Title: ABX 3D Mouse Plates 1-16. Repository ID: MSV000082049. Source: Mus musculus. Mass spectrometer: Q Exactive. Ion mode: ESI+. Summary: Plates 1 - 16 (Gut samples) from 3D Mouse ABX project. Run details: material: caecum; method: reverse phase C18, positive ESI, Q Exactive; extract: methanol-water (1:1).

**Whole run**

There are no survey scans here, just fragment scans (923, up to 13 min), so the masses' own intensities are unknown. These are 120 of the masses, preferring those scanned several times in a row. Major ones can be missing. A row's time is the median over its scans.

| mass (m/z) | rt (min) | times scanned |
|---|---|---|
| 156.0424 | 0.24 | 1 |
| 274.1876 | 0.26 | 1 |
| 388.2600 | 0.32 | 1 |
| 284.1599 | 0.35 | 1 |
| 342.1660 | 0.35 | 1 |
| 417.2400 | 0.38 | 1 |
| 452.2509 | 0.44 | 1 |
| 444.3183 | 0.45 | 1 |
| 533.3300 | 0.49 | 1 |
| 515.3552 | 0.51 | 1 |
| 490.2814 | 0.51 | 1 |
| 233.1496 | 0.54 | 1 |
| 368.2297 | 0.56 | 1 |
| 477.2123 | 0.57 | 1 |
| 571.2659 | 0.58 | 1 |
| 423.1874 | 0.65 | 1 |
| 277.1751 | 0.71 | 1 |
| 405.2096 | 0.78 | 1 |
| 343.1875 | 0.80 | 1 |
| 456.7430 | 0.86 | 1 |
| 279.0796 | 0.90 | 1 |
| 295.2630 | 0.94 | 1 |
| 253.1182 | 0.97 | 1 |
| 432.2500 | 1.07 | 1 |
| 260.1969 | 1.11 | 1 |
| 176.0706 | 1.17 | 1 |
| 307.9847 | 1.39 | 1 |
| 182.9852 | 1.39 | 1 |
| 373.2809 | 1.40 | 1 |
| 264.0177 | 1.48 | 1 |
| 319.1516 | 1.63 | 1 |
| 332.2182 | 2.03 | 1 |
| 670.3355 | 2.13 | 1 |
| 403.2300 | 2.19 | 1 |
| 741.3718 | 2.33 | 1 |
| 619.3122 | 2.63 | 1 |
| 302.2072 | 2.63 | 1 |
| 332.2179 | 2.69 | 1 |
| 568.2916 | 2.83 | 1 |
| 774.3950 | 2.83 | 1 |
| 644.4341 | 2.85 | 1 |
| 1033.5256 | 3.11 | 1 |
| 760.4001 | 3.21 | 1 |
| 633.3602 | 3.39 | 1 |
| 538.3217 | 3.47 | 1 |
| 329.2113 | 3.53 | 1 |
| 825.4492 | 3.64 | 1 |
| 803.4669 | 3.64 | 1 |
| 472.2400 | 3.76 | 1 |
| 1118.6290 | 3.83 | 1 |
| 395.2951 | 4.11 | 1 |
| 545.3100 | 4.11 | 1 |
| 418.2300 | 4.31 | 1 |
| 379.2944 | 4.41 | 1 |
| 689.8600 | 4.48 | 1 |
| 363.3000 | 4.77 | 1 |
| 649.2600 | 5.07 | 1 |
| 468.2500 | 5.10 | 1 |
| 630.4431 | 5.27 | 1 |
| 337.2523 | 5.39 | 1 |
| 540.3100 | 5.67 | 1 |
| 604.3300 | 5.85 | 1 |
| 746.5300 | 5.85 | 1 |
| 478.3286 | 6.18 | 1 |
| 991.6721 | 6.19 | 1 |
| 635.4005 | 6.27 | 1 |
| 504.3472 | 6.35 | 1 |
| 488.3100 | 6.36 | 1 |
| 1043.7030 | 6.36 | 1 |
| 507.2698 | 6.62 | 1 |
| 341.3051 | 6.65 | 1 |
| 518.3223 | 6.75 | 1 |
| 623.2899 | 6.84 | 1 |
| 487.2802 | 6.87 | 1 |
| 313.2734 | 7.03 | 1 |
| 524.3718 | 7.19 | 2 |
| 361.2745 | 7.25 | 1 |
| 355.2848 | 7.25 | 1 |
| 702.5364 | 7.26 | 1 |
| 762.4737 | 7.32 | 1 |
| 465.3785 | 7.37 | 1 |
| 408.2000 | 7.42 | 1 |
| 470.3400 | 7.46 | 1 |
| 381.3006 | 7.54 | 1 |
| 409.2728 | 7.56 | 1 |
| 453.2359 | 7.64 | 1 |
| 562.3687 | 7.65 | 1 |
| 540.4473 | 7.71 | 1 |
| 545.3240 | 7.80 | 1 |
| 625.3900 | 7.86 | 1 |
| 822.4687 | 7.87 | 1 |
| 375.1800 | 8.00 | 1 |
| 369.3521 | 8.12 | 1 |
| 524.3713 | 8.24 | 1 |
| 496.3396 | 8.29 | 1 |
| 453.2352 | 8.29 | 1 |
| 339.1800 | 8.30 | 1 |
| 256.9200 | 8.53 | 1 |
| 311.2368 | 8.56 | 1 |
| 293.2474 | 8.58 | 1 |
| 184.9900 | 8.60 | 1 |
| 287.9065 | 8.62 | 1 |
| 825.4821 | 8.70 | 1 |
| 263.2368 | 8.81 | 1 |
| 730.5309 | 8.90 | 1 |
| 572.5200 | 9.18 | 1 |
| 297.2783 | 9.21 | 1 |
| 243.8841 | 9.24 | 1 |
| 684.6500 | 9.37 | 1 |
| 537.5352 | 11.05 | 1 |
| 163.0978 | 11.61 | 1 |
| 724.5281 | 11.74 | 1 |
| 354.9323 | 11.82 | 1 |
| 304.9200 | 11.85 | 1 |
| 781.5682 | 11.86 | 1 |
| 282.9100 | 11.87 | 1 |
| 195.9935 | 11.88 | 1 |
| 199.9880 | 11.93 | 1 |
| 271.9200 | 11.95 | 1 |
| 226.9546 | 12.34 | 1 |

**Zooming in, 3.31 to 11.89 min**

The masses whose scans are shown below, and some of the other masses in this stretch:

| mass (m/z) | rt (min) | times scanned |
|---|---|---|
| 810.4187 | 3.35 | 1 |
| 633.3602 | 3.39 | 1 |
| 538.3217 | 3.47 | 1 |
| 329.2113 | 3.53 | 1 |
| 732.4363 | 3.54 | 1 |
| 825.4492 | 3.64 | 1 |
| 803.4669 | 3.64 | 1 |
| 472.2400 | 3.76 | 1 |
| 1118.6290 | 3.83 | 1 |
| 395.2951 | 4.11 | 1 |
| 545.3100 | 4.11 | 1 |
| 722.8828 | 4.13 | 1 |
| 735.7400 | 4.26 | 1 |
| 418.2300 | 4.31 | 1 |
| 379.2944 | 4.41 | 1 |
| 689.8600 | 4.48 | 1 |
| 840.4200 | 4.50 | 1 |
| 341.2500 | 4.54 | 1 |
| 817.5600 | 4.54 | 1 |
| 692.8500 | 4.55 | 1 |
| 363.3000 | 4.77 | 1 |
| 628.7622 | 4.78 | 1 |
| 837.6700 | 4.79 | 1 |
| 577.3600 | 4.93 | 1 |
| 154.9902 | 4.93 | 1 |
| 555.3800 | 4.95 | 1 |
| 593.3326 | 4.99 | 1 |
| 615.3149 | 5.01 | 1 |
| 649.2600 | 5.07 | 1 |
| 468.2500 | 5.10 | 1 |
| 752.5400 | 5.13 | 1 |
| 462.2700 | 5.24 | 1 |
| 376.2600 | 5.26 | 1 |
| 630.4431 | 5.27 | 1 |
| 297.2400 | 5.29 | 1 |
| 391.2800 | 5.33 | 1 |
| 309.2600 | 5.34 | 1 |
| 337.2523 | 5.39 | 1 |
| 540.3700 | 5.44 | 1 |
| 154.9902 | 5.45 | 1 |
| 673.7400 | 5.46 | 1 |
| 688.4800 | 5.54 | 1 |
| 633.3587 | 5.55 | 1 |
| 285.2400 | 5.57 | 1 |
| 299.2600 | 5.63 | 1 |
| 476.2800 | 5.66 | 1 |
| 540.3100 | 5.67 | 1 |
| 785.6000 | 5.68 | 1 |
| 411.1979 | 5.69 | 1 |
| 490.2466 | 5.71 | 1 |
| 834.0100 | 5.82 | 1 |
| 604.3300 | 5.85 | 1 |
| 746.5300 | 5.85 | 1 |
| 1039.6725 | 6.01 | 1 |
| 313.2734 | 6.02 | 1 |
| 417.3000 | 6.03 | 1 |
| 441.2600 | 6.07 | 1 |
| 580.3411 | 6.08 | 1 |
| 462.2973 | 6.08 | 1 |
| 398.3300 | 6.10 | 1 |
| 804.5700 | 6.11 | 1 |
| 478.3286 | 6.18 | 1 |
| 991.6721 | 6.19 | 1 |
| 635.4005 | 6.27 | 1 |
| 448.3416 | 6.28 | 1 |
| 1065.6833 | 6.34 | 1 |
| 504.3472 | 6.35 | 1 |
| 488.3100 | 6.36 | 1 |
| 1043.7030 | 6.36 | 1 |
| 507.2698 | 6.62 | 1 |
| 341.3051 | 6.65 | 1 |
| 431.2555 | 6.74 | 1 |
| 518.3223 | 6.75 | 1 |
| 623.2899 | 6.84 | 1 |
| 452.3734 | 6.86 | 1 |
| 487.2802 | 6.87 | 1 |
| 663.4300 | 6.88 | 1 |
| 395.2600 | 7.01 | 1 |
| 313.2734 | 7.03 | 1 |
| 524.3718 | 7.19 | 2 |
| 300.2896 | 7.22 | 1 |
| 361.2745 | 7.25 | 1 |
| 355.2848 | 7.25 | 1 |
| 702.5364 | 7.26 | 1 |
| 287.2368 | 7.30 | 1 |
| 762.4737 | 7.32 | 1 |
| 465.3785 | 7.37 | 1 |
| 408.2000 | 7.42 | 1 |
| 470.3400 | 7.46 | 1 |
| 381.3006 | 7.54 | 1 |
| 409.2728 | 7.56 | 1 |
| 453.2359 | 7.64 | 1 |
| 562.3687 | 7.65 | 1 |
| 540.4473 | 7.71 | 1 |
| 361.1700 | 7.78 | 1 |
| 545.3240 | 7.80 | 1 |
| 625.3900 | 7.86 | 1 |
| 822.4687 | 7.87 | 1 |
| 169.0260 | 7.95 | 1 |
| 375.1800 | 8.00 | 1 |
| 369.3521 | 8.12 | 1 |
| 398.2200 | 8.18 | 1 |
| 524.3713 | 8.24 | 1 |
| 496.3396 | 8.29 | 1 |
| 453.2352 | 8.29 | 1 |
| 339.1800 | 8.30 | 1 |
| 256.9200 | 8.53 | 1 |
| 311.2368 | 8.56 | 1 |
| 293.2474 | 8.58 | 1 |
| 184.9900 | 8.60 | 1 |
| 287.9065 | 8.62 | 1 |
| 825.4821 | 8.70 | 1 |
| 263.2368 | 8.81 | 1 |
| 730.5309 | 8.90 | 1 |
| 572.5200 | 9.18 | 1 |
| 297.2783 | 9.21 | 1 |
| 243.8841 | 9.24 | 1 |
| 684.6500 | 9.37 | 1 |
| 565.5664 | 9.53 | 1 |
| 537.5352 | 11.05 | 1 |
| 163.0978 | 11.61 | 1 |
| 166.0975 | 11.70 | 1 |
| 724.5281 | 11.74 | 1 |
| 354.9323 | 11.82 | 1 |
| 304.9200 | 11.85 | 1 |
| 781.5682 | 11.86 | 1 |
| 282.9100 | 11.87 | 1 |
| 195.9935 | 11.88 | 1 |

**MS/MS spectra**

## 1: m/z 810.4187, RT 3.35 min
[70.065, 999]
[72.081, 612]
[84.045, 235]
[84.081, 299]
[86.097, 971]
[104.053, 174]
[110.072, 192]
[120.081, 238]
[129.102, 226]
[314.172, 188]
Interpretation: Small ions: 129.102 C6H13N2O+, 120.081 C8H10N+, 110.072 C5H8N3+, 86.097 C5H12N+, 84.081 C5H10N+, 84.045 C4H6NO+, 72.081 C4H10N+, 70.065 C4H8N+.

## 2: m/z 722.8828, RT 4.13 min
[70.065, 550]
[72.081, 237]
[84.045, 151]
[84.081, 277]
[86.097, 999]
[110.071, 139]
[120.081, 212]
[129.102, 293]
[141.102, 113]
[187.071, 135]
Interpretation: Small ions: 141.102 C7H13N2O+, 129.102 C6H13N2O+, 120.081 C8H10N+, 110.071 C5H8N3+, 86.097 C5H12N+, 84.081 C5H10N+, 84.045 C4H6NO+, 72.081 C4H10N+, 70.065 C4H8N+.

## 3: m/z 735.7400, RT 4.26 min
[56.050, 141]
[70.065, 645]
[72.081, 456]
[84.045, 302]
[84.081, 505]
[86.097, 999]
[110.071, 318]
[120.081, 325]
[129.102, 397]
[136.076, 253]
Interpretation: Small ions: 136.076 C8H10NO+, 129.102 C6H13N2O+, 120.081 C8H10N+, 110.071 C5H8N3+, 86.097 C5H12N+, 84.081 C5H10N+, 84.045 C4H6NO+, 72.081 C4H10N+, 70.065 C4H8N+, 56.050 C3H6N+.

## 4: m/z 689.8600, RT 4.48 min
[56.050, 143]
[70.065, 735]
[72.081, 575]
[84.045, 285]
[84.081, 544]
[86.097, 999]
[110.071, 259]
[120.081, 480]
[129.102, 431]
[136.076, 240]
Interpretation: Small ions: 136.076 C8H10NO+, 129.102 C6H13N2O+, 120.081 C8H10N+, 110.071 C5H8N3+, 86.097 C5H12N+, 84.081 C5H10N+, 84.045 C4H6NO+, 72.081 C4H10N+, 70.065 C4H8N+, 56.050 C3H6N+.

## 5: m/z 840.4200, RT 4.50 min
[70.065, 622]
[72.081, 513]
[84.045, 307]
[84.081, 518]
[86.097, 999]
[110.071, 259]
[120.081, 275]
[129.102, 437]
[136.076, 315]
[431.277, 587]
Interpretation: Small ions: 136.076 C8H10NO+, 129.102 C6H13N2O+, 120.081 C8H10N+, 110.071 C5H8N3+, 86.097 C5H12N+, 84.081 C5H10N+, 84.045 C4H6NO+, 72.081 C4H10N+, 70.065 C4H8N+.

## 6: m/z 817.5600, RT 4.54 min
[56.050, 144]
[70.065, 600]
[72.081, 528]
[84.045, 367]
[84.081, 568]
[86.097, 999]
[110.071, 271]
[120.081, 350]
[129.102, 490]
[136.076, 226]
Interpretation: Small ions: 136.076 C8H10NO+, 129.102 C6H13N2O+, 120.081 C8H10N+, 110.071 C5H8N3+, 86.097 C5H12N+, 84.081 C5H10N+, 84.045 C4H6NO+, 72.081 C4H10N+, 70.065 C4H8N+, 56.050 C3H6N+.

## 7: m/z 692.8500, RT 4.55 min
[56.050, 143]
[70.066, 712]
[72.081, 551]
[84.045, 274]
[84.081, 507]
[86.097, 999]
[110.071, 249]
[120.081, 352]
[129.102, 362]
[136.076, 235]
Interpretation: Small ions: 136.076 C8H10NO+, 129.102 C6H13N2O+, 120.081 C8H10N+, 110.071 C5H8N3+, 86.097 C5H12N+, 84.081 C5H10N+, 84.045 C4H6NO+, 72.081 C4H10N+, 70.066 C4H8N+, 56.050 C3H6N+.

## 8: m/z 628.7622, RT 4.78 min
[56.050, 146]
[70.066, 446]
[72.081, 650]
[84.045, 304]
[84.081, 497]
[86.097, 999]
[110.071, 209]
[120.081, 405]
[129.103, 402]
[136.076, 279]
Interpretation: Small ions: 136.076 C8H10NO+, 129.103 C6H13N2O+, 120.081 C8H10N+, 110.071 C5H8N3+, 86.097 C5H12N+, 84.081 C5H10N+, 84.045 C4H6NO+, 72.081 C4H10N+, 70.066 C4H8N+, 56.050 C3H6N+.

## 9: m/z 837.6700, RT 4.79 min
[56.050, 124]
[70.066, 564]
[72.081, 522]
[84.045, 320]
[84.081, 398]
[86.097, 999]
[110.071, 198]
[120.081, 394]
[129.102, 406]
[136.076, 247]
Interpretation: Small ions: 136.076 C8H10NO+, 129.102 C6H13N2O+, 120.081 C8H10N+, 110.071 C5H8N3+, 86.097 C5H12N+, 84.081 C5H10N+, 84.045 C4H6NO+, 72.081 C4H10N+, 70.066 C4H8N+, 56.050 C3H6N+.

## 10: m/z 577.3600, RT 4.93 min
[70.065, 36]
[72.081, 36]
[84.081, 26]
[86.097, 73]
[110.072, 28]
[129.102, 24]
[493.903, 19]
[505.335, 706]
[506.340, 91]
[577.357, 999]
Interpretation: Tentative composition C28H50N4NaO7+. This spectrum alone may not be enough to confirm it.
Peak formulas, by exact mass: 70.065 = C4H8N+; 72.081 = C4H10N+; 86.097 = C5H12N+; 505.335 = C25H46N4NaO5+ (loss of C3H4O2); 577.357 = precursor

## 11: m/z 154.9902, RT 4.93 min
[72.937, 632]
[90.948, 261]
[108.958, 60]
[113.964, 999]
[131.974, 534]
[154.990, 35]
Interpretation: Likely inorganic or metal-containing ion.

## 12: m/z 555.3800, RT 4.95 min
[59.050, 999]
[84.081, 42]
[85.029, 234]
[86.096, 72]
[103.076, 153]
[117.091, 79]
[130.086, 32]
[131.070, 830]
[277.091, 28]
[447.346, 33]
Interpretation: Tentative formulas, best first: C33H51N2O5+, score 0.32. Small ions: 131.070 C6H11O3+, 117.091 C6H13O2+, 103.076 C5H11O2+, 86.096 C5H12N+, 85.029 C4H5O2+, 59.050 C3H7O+.

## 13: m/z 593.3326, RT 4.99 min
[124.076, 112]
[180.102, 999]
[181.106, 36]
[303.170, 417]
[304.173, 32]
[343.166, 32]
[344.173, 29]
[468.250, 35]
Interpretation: Likely Urobilinogen, CCC1=C(C)C(Cc2[nH]c(Cc3[nH]c(CC4NC(=O)C(C)=C4CC)c(C)c3CCC(=O)O)c(CCC(=O)O)c2C)NC1=O (C33H44N4O6, [M+H]+).
Ranked candidates for C33H44N4O6 [M+H]+: Urobilinogen, CCC1=C(C)C(Cc2[nH]c(Cc3[nH]c(CC4NC(=O)C(C)=C4CC)c(C)c3CCC(=O)O)c(CCC(=O)O)c2C)NC1=O: 70%; CCC1=C(C)C(Cc2[nH]c(Cc3[nH]c(CC4NC(=O)C(CC)=C4C)c(C)c3CCC(=O)O)c(CCC(=O)O)c2C)NC1=O: 6%; other: 24%
Peak formulas, by exact mass: 124.076 = C7H10NO+; 180.102 = C10H14NO2+; 303.170 = C17H23N2O3+

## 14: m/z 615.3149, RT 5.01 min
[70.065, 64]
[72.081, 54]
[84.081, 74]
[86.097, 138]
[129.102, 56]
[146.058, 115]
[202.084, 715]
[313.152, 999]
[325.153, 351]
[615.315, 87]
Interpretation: Appears at about the same time as scan 13, and together they fit one molecule, C33H44N4O6, as [M+H]+ there and [M+Na]+ here. Tentatively Urobilinogen, CCC1=C(C)C(Cc2[nH]c(Cc3[nH]c(CC4NC(=O)C(C)=C4CC)c(C)c3CCC(=O)O)c(CCC(=O)O)c2C)NC1=O (C33H44N4O6, [M+Na]+). Class: Tetrapyrroles and derivatives.
Ranked candidates for C33H44N4O6 [M+Na]+: Urobilinogen, CCC1=C(C)C(Cc2[nH]c(Cc3[nH]c(CC4NC(=O)C(C)=C4CC)c(C)c3CCC(=O)O)c(CCC(=O)O)c2C)NC1=O: 55%; CCC1=C(C)C(Cc2[nH]c(Cc3[nH]c(CC4NC(=O)C(CC)=C4C)c(C)c3CCC(=O)O)c(CCC(=O)O)c2C)NC1=O: 10%; other: 35%
Peak formulas, by exact mass: 70.065 = C4H8N+; 72.081 = C4H10N+; 84.081 = C5H10N+; 86.097 = C5H12N+; 129.102 = C6H13N2O+; 146.058 = C7H9NNaO+; 202.084 = C10H13NNaO2+; 325.153 = C17H22N2NaO3+; 615.315 = precursor

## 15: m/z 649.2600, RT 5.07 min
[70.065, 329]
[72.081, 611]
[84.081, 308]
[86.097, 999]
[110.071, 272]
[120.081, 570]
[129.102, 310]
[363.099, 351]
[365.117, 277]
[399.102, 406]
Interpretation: Small ions: 129.102 C6H13N2O+, 120.081 C8H10N+, 110.071 C5H8N3+, 86.097 C5H12N+, 84.081 C5H10N+, 72.081 C4H10N+, 70.065 C4H8N+.

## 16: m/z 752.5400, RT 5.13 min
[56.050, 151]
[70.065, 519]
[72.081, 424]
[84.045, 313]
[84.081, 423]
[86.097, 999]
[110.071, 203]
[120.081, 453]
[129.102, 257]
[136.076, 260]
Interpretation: Tentative formulas, best first: C39H75N3NaO9+, score 0.54. Top candidate: [M+Na]+ of C39H75N3O9. Assuming C39H75N3NaO9+: fragment formulas: 136.076 C8H10NO+, 129.102 C6H13N2O+, 120.081 C8H10N+, 110.071 C5H8N3+, 86.097 C5H12N+, 84.081 C5H10N+, 84.045 C4H6NO+, 72.081 C4H10N+, 70.065 C4H8N+, 56.050 C3H6N+.

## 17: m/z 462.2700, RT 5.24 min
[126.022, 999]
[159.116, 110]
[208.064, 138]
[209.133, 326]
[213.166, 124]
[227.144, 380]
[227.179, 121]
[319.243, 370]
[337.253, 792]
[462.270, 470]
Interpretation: Tentative composition C26H40NO4S+.
Peak formulas, by exact mass: 126.022 = C2H8NO3S+; 159.116 = C12H15+; 208.064 = C7H14NO4S+; 209.133 = C16H17+; 227.144 = C16H19O+; 227.179 = C17H23+; 319.243 = C24H31+; 337.253 = C24H33O+ (loss of C2H7NO3S); 462.270 = precursor

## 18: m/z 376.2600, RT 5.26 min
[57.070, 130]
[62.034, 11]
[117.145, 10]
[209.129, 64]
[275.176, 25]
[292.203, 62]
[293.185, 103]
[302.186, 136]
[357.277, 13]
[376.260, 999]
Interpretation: Likely CC(C)(C)C(=O)Nc1cc(NC(=O)C(C)(C)C)cc(NC(=O)C(C)(C)C)c1 (C21H33N3O3, [M+H]+).
Ranked candidates for C21H33N3O3 [M+H]+: CC(C)(C)C(=O)Nc1cc(NC(=O)C(C)(C)C)cc(NC(=O)C(C)(C)C)c1: 75%; other: 25%
Peak formulas, by exact mass: 57.070 = C4H9+ from *C(C)(C)C; 209.129 = C11H17N2O2+ (loss of C10H17NO); 275.176 = C16H23N2O2+ from *c1cc(NC(=O)C(C)(C)C)cc(NC(=O)C(C)(C)C)c1; 292.203 = C16H26N3O2+ from *Nc1cc(NC(=O)C(C)(C)C)cc(NC(=O)C(C)(C)C)c1; 293.185 = C16H25N2O3+ (loss of C5H9N); 302.186 = C17H24N3O2+ (loss of C4H10O); 376.260 = precursor

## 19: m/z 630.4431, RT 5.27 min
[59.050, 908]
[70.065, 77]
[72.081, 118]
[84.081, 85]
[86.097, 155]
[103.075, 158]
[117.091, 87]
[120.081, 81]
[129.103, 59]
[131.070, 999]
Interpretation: Tentative composition C30H64NO12+.
Ranked candidates for C30H60O12 [M+NH4]+: CC(O)COC(C)COC(C)COC(C)COC(C)COC(C)COC(C)COC(C)COC(C)COC(C)C(=O)O (in silico): 7%; CC(O)COC(C)COC(C)COC(C)COC(C)COC(C)COC(C)COC(C)COC(C)COCCC(=O)O: 4%; other: 89%
Peak formulas, by exact mass: 59.050 = C3H7O+; 103.075 = C5H11O2+; 117.091 = C6H13O2+; 131.070 = C6H11O3+

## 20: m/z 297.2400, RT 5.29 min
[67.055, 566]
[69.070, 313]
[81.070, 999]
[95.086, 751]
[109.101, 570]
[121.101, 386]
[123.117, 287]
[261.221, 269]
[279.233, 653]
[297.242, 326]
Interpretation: Small ions: 95.086 C7H11+, 81.070 C6H9+, 69.070 C5H9+, 67.055 C5H7+.

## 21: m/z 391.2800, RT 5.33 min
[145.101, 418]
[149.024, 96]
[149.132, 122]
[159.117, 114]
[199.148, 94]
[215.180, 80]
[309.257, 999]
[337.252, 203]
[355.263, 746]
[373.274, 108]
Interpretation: Small ions: 159.117 C12H15+, 149.132 C11H17+, 145.101 C11H13+.

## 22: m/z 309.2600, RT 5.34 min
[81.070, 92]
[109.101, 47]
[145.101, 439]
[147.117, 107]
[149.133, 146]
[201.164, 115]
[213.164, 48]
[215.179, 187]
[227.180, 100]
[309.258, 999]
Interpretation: Small ions: 149.133 C11H17+, 109.101 C8H13+, 81.070 C6H9+.

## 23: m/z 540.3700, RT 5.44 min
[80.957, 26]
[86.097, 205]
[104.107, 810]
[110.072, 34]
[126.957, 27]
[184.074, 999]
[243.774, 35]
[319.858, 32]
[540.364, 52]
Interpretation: Tentative formulas, best first: C33H50NO5+, score 0.09. Small ions: 104.107 C5H14NO+, 86.097 C5H12N+.

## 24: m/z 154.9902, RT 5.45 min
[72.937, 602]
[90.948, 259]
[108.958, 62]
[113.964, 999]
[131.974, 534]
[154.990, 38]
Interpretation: Likely inorganic or metal-containing ion.

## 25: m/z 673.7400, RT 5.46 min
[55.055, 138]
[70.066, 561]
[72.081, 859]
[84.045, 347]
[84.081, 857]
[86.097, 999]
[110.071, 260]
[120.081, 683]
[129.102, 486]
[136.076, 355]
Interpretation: Small ions: 136.076 C8H10NO+, 129.102 C6H13N2O+, 120.081 C8H10N+, 110.071 C5H8N3+, 86.097 C5H12N+, 84.081 C5H10N+, 84.045 C4H6NO+, 72.081 C4H10N+, 70.066 C4H8N+, 55.055 C4H7+.

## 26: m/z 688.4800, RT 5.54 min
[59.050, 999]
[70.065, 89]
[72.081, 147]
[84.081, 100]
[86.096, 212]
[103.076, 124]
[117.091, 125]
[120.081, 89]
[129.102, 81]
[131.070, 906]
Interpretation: Small ions: 131.070 C6H11O3+, 120.081 C8H10N+, 117.091 C6H13O2+, 103.076 C5H11O2+, 86.096 C5H12N+, 84.081 C5H10N+, 72.081 C4H10N+, 70.065 C4H8N+, 59.050 C3H7O+.

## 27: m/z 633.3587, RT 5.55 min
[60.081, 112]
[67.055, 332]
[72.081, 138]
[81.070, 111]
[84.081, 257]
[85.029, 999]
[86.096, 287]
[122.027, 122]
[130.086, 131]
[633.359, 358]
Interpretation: Tentative composition C31H49N6O8+. This spectrum alone may not be enough to confirm it.
Peak formulas, by exact mass: 60.081 = C3H10N+; 67.055 = C5H7+; 72.081 = C4H10N+; 81.070 = C6H9+; 84.081 = C5H10N+; 85.029 = C4H5O2+; 86.096 = C5H12N+; 130.086 = C6H12NO2+; 633.359 = precursor

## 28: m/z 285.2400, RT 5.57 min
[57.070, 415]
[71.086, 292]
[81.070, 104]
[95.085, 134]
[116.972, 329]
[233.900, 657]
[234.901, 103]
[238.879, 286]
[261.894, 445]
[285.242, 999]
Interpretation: Tentative composition C17H33O3+.

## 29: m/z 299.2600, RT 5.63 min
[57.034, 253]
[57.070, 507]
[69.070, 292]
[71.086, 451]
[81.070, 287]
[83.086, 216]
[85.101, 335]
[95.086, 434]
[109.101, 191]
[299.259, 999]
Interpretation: Small ions: 109.101 C8H13+, 95.086 C7H11+, 85.101 C6H13+, 83.086 C6H11+, 81.070 C6H9+, 71.086 C5H11+, 69.070 C5H9+, 57.070 C4H9+, 57.034 C3H5O+.

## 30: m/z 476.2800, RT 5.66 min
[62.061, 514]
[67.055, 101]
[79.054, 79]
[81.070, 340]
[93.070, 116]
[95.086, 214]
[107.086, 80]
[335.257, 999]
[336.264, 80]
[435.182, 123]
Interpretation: A weak lead: LPE 18:3, C23H42NO7P, [M+H]+.
Peak formulas, by exact mass: 62.061 = C2H8NO+; 67.055 = C5H7+; 79.054 = C6H7+; 81.070 = C6H9+; 93.070 = C7H9+; 95.086 = C7H11+; 107.086 = C8H11+; 335.257 = C21H35O3+ (loss of C2H8NO4P)

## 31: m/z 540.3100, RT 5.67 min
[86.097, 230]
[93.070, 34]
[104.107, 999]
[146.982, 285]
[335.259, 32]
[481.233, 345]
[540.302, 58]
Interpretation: Small ions: 104.107 C5H14NO+, 86.097 C5H12N+.

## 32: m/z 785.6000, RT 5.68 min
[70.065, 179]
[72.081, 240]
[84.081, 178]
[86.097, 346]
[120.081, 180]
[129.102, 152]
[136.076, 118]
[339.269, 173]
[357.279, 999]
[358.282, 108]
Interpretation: Small ions: 136.076 C8H10NO+, 129.102 C6H13N2O+, 120.081 C8H10N+, 86.097 C5H12N+, 84.081 C5H10N+, 72.081 C4H10N+, 70.065 C4H8N+.

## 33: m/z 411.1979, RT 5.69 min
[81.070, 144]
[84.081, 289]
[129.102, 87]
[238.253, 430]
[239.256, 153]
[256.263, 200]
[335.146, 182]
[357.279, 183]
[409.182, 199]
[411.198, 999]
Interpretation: Tentative formulas, best first: C17H35N2O5S2+, score 0.21. Small ions: 129.102 C6H13N2O+, 84.081 C5H10N+, 81.070 C6H9+.

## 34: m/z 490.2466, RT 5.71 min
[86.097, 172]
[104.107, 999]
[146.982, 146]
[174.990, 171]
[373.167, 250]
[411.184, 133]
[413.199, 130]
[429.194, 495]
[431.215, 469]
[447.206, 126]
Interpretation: Small ions: 104.107 C5H14NO+, 86.097 C5H12N+.

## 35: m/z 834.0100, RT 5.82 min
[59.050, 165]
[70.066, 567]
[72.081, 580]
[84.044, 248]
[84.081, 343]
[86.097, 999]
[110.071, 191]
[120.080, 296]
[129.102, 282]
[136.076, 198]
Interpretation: Small ions: 136.076 C8H10NO+, 129.102 C6H13N2O+, 120.080 C8H10N+, 110.071 C5H8N3+, 86.097 C5H12N+, 84.081 C5H10N+, 84.044 C4H6NO+, 72.081 C4H10N+, 70.066 C4H8N+, 59.050 C3H7O+.

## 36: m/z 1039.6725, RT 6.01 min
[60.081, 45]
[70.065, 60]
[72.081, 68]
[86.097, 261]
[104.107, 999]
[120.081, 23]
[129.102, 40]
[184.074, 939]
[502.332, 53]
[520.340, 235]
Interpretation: Tentative composition C52H101N2O14P2+.
Peak formulas, by exact mass: 60.081 = C3H10N+; 70.065 = C4H8N+; 72.081 = C4H10N+; 86.097 = C5H12N+; 104.107 = C5H14NO+; 129.102 = C6H13N2O+; 184.074 = C5H15NO4P+

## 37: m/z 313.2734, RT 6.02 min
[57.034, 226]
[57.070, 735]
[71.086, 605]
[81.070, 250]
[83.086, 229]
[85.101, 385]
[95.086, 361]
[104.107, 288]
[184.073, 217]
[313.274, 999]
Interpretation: Small ions: 104.107 C5H14NO+, 95.086 C7H11+, 85.101 C6H13+, 83.086 C6H11+, 81.070 C6H9+, 71.086 C5H11+, 57.070 C4H9+, 57.034 C3H5O+.

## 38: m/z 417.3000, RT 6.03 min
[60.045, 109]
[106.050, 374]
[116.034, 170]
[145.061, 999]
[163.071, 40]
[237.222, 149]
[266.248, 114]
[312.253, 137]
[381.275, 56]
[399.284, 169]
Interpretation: Small ions: 145.061 C5H9N2O3+, 116.034 C4H6NO3+, 106.050 C3H8NO3+, 60.045 C2H6NO+.

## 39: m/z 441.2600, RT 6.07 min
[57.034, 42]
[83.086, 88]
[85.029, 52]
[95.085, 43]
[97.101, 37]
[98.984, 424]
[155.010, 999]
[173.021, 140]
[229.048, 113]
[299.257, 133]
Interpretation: A weak lead: LPG O-14:1, C20H41O8P, [M+H]+.
Peak formulas, by exact mass: 57.034 = C3H5O+; 83.086 = C6H11+; 85.029 = C4H5O2+; 95.085 = C7H11+; 98.984 = H4O4P+; 155.010 = C3H8O5P+; 173.021 = C3H10O6P+; 229.048 = C6H14O7P+; 299.257 = C18H35O3+ (loss of C2H7O5P)

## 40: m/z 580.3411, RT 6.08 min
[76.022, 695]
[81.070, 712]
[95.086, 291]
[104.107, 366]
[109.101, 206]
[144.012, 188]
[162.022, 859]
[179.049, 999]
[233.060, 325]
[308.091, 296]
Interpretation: Tentatively CC(C)=CCCC(C)=CCCC(C)=CCCC(C)=CCSCC(NC(=O)CCC(N)C(=O)O)C(=O)NCC(=O)O or a related isomer (C30H49N3O6S, [M+H]+).
Peak formulas, by exact mass: 76.022 = C2H6NS+; 81.070 = C6H9+; 95.086 = C7H11+; 104.107 = C5H14NO+; 109.101 = C8H13+; 144.012 = C5H6NO2S+; 162.022 = C5H8NO3S+

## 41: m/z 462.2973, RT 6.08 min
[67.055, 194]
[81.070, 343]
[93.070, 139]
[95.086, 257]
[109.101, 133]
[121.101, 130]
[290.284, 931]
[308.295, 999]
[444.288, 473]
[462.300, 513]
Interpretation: Likely the lipid LPE O-18:3 (C23H44NO6P, [M+H]+).
Peak formulas, by exact mass: 67.055 = C5H7+; 81.070 = C6H9+; 93.070 = C7H9+; 95.086 = C7H11+; 109.101 = C8H13+; 121.101 = C9H13+; 290.284 = C20H36N+ (loss of C3H9O6P); 308.295 = C20H38NO+ (loss of C3H7O5P); 444.288 = C23H43NO5P+ (loss of H2O); 462.300 = precursor

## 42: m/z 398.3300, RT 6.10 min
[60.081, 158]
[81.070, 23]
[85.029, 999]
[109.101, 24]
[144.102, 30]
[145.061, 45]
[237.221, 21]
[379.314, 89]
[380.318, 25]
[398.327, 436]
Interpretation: Small ions: 85.029 C4H5O2+, 60.081 C3H10N+.

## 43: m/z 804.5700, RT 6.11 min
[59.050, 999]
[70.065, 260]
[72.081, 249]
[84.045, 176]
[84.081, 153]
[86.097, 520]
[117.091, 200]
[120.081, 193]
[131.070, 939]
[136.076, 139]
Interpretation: Small ions: 136.076 C8H10NO+, 131.070 C6H11O3+, 120.081 C8H10N+, 117.091 C6H13O2+, 86.097 C5H12N+, 84.081 C5H10N+, 84.045 C4H6NO+, 72.081 C4H10N+, 70.065 C4H8N+, 59.050 C3H7O+.

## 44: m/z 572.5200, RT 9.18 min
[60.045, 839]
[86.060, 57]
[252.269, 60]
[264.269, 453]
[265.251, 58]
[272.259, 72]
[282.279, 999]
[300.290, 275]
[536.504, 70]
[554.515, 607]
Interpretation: Small ions: 86.060 C4H8NO+, 60.045 C2H6NO+.

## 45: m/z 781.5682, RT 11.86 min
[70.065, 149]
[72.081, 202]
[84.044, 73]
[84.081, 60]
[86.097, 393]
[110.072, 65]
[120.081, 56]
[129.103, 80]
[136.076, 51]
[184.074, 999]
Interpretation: Small ions: 136.076 C8H10NO+, 129.103 C6H13N2O+, 120.081 C8H10N+, 110.072 C5H8N3+, 86.097 C5H12N+, 84.081 C5H10N+, 84.044 C4H6NO+, 72.081 C4H10N+, 70.065 C4H8N+.

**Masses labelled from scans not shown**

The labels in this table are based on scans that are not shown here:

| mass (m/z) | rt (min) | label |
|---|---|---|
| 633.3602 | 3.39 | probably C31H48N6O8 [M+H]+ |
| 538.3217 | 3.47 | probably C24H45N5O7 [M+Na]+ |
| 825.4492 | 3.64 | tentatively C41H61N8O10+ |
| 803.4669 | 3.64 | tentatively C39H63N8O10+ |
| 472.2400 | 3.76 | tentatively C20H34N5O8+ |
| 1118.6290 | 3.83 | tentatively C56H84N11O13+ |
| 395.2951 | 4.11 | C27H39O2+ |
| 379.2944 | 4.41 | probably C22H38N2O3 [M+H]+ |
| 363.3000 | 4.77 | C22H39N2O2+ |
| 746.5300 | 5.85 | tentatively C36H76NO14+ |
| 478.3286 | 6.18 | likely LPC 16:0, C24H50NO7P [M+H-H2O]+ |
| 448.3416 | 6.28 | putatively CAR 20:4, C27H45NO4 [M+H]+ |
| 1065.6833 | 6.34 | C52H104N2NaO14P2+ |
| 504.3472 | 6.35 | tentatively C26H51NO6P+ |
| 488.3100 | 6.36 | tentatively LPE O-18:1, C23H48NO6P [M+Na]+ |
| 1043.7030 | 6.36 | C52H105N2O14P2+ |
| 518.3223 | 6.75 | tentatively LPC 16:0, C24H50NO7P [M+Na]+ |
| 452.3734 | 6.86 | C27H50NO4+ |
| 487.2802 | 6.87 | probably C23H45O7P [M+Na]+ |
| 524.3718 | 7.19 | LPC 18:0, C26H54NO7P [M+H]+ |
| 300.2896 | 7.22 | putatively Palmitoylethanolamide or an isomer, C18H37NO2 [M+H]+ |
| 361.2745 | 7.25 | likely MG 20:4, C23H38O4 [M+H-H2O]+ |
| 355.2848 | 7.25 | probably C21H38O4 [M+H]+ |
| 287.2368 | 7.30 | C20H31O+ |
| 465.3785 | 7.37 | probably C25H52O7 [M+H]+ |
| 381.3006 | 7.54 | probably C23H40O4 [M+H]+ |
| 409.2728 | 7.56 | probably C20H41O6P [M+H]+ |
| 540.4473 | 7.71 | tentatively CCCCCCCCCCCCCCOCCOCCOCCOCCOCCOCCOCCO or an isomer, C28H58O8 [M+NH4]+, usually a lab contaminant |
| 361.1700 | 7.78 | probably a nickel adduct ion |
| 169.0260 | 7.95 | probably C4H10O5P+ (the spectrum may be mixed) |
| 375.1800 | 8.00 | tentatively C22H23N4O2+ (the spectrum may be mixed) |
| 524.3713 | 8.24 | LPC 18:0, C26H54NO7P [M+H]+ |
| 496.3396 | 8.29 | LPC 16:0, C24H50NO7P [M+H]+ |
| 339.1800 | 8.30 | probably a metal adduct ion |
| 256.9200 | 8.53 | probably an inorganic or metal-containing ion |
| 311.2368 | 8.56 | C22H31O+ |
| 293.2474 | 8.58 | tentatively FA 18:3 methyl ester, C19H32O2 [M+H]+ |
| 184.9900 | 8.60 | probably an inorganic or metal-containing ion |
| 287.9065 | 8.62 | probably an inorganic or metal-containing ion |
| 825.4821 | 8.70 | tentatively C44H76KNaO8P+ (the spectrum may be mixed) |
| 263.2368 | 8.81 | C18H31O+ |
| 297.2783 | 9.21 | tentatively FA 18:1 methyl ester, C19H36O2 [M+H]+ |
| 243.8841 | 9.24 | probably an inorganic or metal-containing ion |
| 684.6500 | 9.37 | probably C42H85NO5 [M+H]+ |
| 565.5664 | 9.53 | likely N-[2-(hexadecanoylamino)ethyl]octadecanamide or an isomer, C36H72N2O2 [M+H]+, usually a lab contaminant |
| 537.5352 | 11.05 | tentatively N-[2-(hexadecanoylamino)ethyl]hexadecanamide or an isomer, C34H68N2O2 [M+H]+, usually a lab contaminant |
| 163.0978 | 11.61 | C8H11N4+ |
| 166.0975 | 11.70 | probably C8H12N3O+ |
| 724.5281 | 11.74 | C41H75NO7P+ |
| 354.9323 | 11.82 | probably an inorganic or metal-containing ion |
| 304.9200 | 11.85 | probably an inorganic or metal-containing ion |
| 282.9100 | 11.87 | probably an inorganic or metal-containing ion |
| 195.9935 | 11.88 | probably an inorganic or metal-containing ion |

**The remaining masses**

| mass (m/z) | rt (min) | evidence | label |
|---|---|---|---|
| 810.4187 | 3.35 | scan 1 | unassigned |
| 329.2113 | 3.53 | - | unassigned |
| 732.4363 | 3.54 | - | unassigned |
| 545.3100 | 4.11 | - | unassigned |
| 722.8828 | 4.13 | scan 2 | unassigned |
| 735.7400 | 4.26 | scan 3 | unassigned |
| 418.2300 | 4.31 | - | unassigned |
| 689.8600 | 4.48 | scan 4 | unassigned |
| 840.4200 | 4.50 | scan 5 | unassigned |
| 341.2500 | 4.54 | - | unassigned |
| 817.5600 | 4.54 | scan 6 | unassigned |
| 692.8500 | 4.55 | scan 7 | unassigned |
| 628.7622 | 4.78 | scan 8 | unassigned |
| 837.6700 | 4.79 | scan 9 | unassigned |
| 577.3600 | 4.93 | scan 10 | tentatively C28H50N4NaO7+ |
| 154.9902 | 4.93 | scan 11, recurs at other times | probably an inorganic or metal-containing ion (perhaps background, or a peak's tail) |
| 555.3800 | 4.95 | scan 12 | unassigned |
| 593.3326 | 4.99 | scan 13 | likely Urobilinogen, C33H44N4O6 [M+H]+ |
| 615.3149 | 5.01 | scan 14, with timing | probably [M+Na]+ of the molecule that gives 593.3326 (likely Urobilinogen) |
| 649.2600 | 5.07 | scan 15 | unassigned |
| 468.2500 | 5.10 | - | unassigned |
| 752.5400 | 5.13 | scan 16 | unassigned |
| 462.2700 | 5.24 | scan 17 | tentatively C26H40NO4S+ |
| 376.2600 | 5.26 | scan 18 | likely CC(C)(C)C(=O)Nc1cc(NC(=O)C(C)(C)C)cc(NC(=O)C(C)(C)C)c1, C21H33N3O3 [M+H]+, usually a lab contaminant |
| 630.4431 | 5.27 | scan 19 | tentatively C30H64NO12+ |
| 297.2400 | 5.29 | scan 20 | unassigned |
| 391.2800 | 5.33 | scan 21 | unassigned |
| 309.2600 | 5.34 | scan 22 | unassigned |
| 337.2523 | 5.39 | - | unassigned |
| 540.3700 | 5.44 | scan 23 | unassigned |
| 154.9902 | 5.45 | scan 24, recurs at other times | probably an inorganic or metal-containing ion (perhaps background, or a peak's tail) |
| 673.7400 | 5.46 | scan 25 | unassigned |
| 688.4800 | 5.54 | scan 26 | unassigned |
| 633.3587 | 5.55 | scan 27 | tentatively C31H49N6O8+ |
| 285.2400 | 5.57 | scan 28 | tentatively C17H33O3+ |
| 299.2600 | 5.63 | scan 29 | unassigned |
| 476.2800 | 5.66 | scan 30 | tentatively LPE 18:3, C23H42NO7P [M+H]+ |
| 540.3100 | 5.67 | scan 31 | unassigned |
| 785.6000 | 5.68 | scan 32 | unassigned |
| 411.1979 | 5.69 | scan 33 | unassigned |
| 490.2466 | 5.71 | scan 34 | unassigned |
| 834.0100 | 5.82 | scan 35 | unassigned |
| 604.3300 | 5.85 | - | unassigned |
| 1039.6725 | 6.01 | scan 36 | tentatively C52H101N2O14P2+ |
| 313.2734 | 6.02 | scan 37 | unassigned |
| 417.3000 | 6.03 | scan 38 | unassigned |
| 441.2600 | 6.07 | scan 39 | tentatively LPG O-14:1, C20H41O8P [M+H]+ |
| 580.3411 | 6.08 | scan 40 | tentatively CC(C)=CCCC(C)=CCCC(C)=CCCC(C)=CCSCC(NC(=O)CCC(N)C(=O)O)C(=O)NCC(=O)O or an isomer, C30H49N3O6S [M+H]+ |
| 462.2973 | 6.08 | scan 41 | likely LPE O-18:3, C23H44NO6P [M+H]+ |
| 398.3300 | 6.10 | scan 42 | unassigned |
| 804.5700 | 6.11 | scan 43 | unassigned |
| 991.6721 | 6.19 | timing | probably [2M+H]+ of the molecule that gives 478.3286 (likely LPC 16:0) |
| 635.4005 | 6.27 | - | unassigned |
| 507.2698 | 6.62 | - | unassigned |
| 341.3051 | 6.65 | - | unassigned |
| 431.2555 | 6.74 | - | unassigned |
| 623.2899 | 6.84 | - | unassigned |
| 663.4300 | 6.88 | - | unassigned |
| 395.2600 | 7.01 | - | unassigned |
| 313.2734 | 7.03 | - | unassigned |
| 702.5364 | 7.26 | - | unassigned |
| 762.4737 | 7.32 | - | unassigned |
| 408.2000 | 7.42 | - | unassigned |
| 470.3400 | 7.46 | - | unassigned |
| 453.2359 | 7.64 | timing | probably [M+2Na-H]+ of the molecule that gives 409.2728 (C20H41O6P) |
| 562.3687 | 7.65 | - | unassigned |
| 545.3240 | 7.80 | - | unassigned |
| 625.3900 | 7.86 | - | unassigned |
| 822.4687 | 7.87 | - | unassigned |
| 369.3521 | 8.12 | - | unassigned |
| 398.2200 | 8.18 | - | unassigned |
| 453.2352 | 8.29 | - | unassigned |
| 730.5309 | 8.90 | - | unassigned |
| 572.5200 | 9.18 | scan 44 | unassigned |
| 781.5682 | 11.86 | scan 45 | unassigned |

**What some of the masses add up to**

- At 4.99 min, 2 masses probably come from one molecule, likely Urobilinogen (C33H44N4O6): 593.3326 [M+H]+ and 615.3149 [M+Na]+.
- At 6.18 min, 2 masses probably come from one molecule, likely LPC 16:0 (C24H50NO7P): 478.3286 [M+H-H2O]+ and 991.6721 [2M+H]+.
- At 7.56 min, 2 masses probably come from one molecule, C20H41O6P: 409.2728 [M+H]+ and 453.2359 [M+2Na-H]+.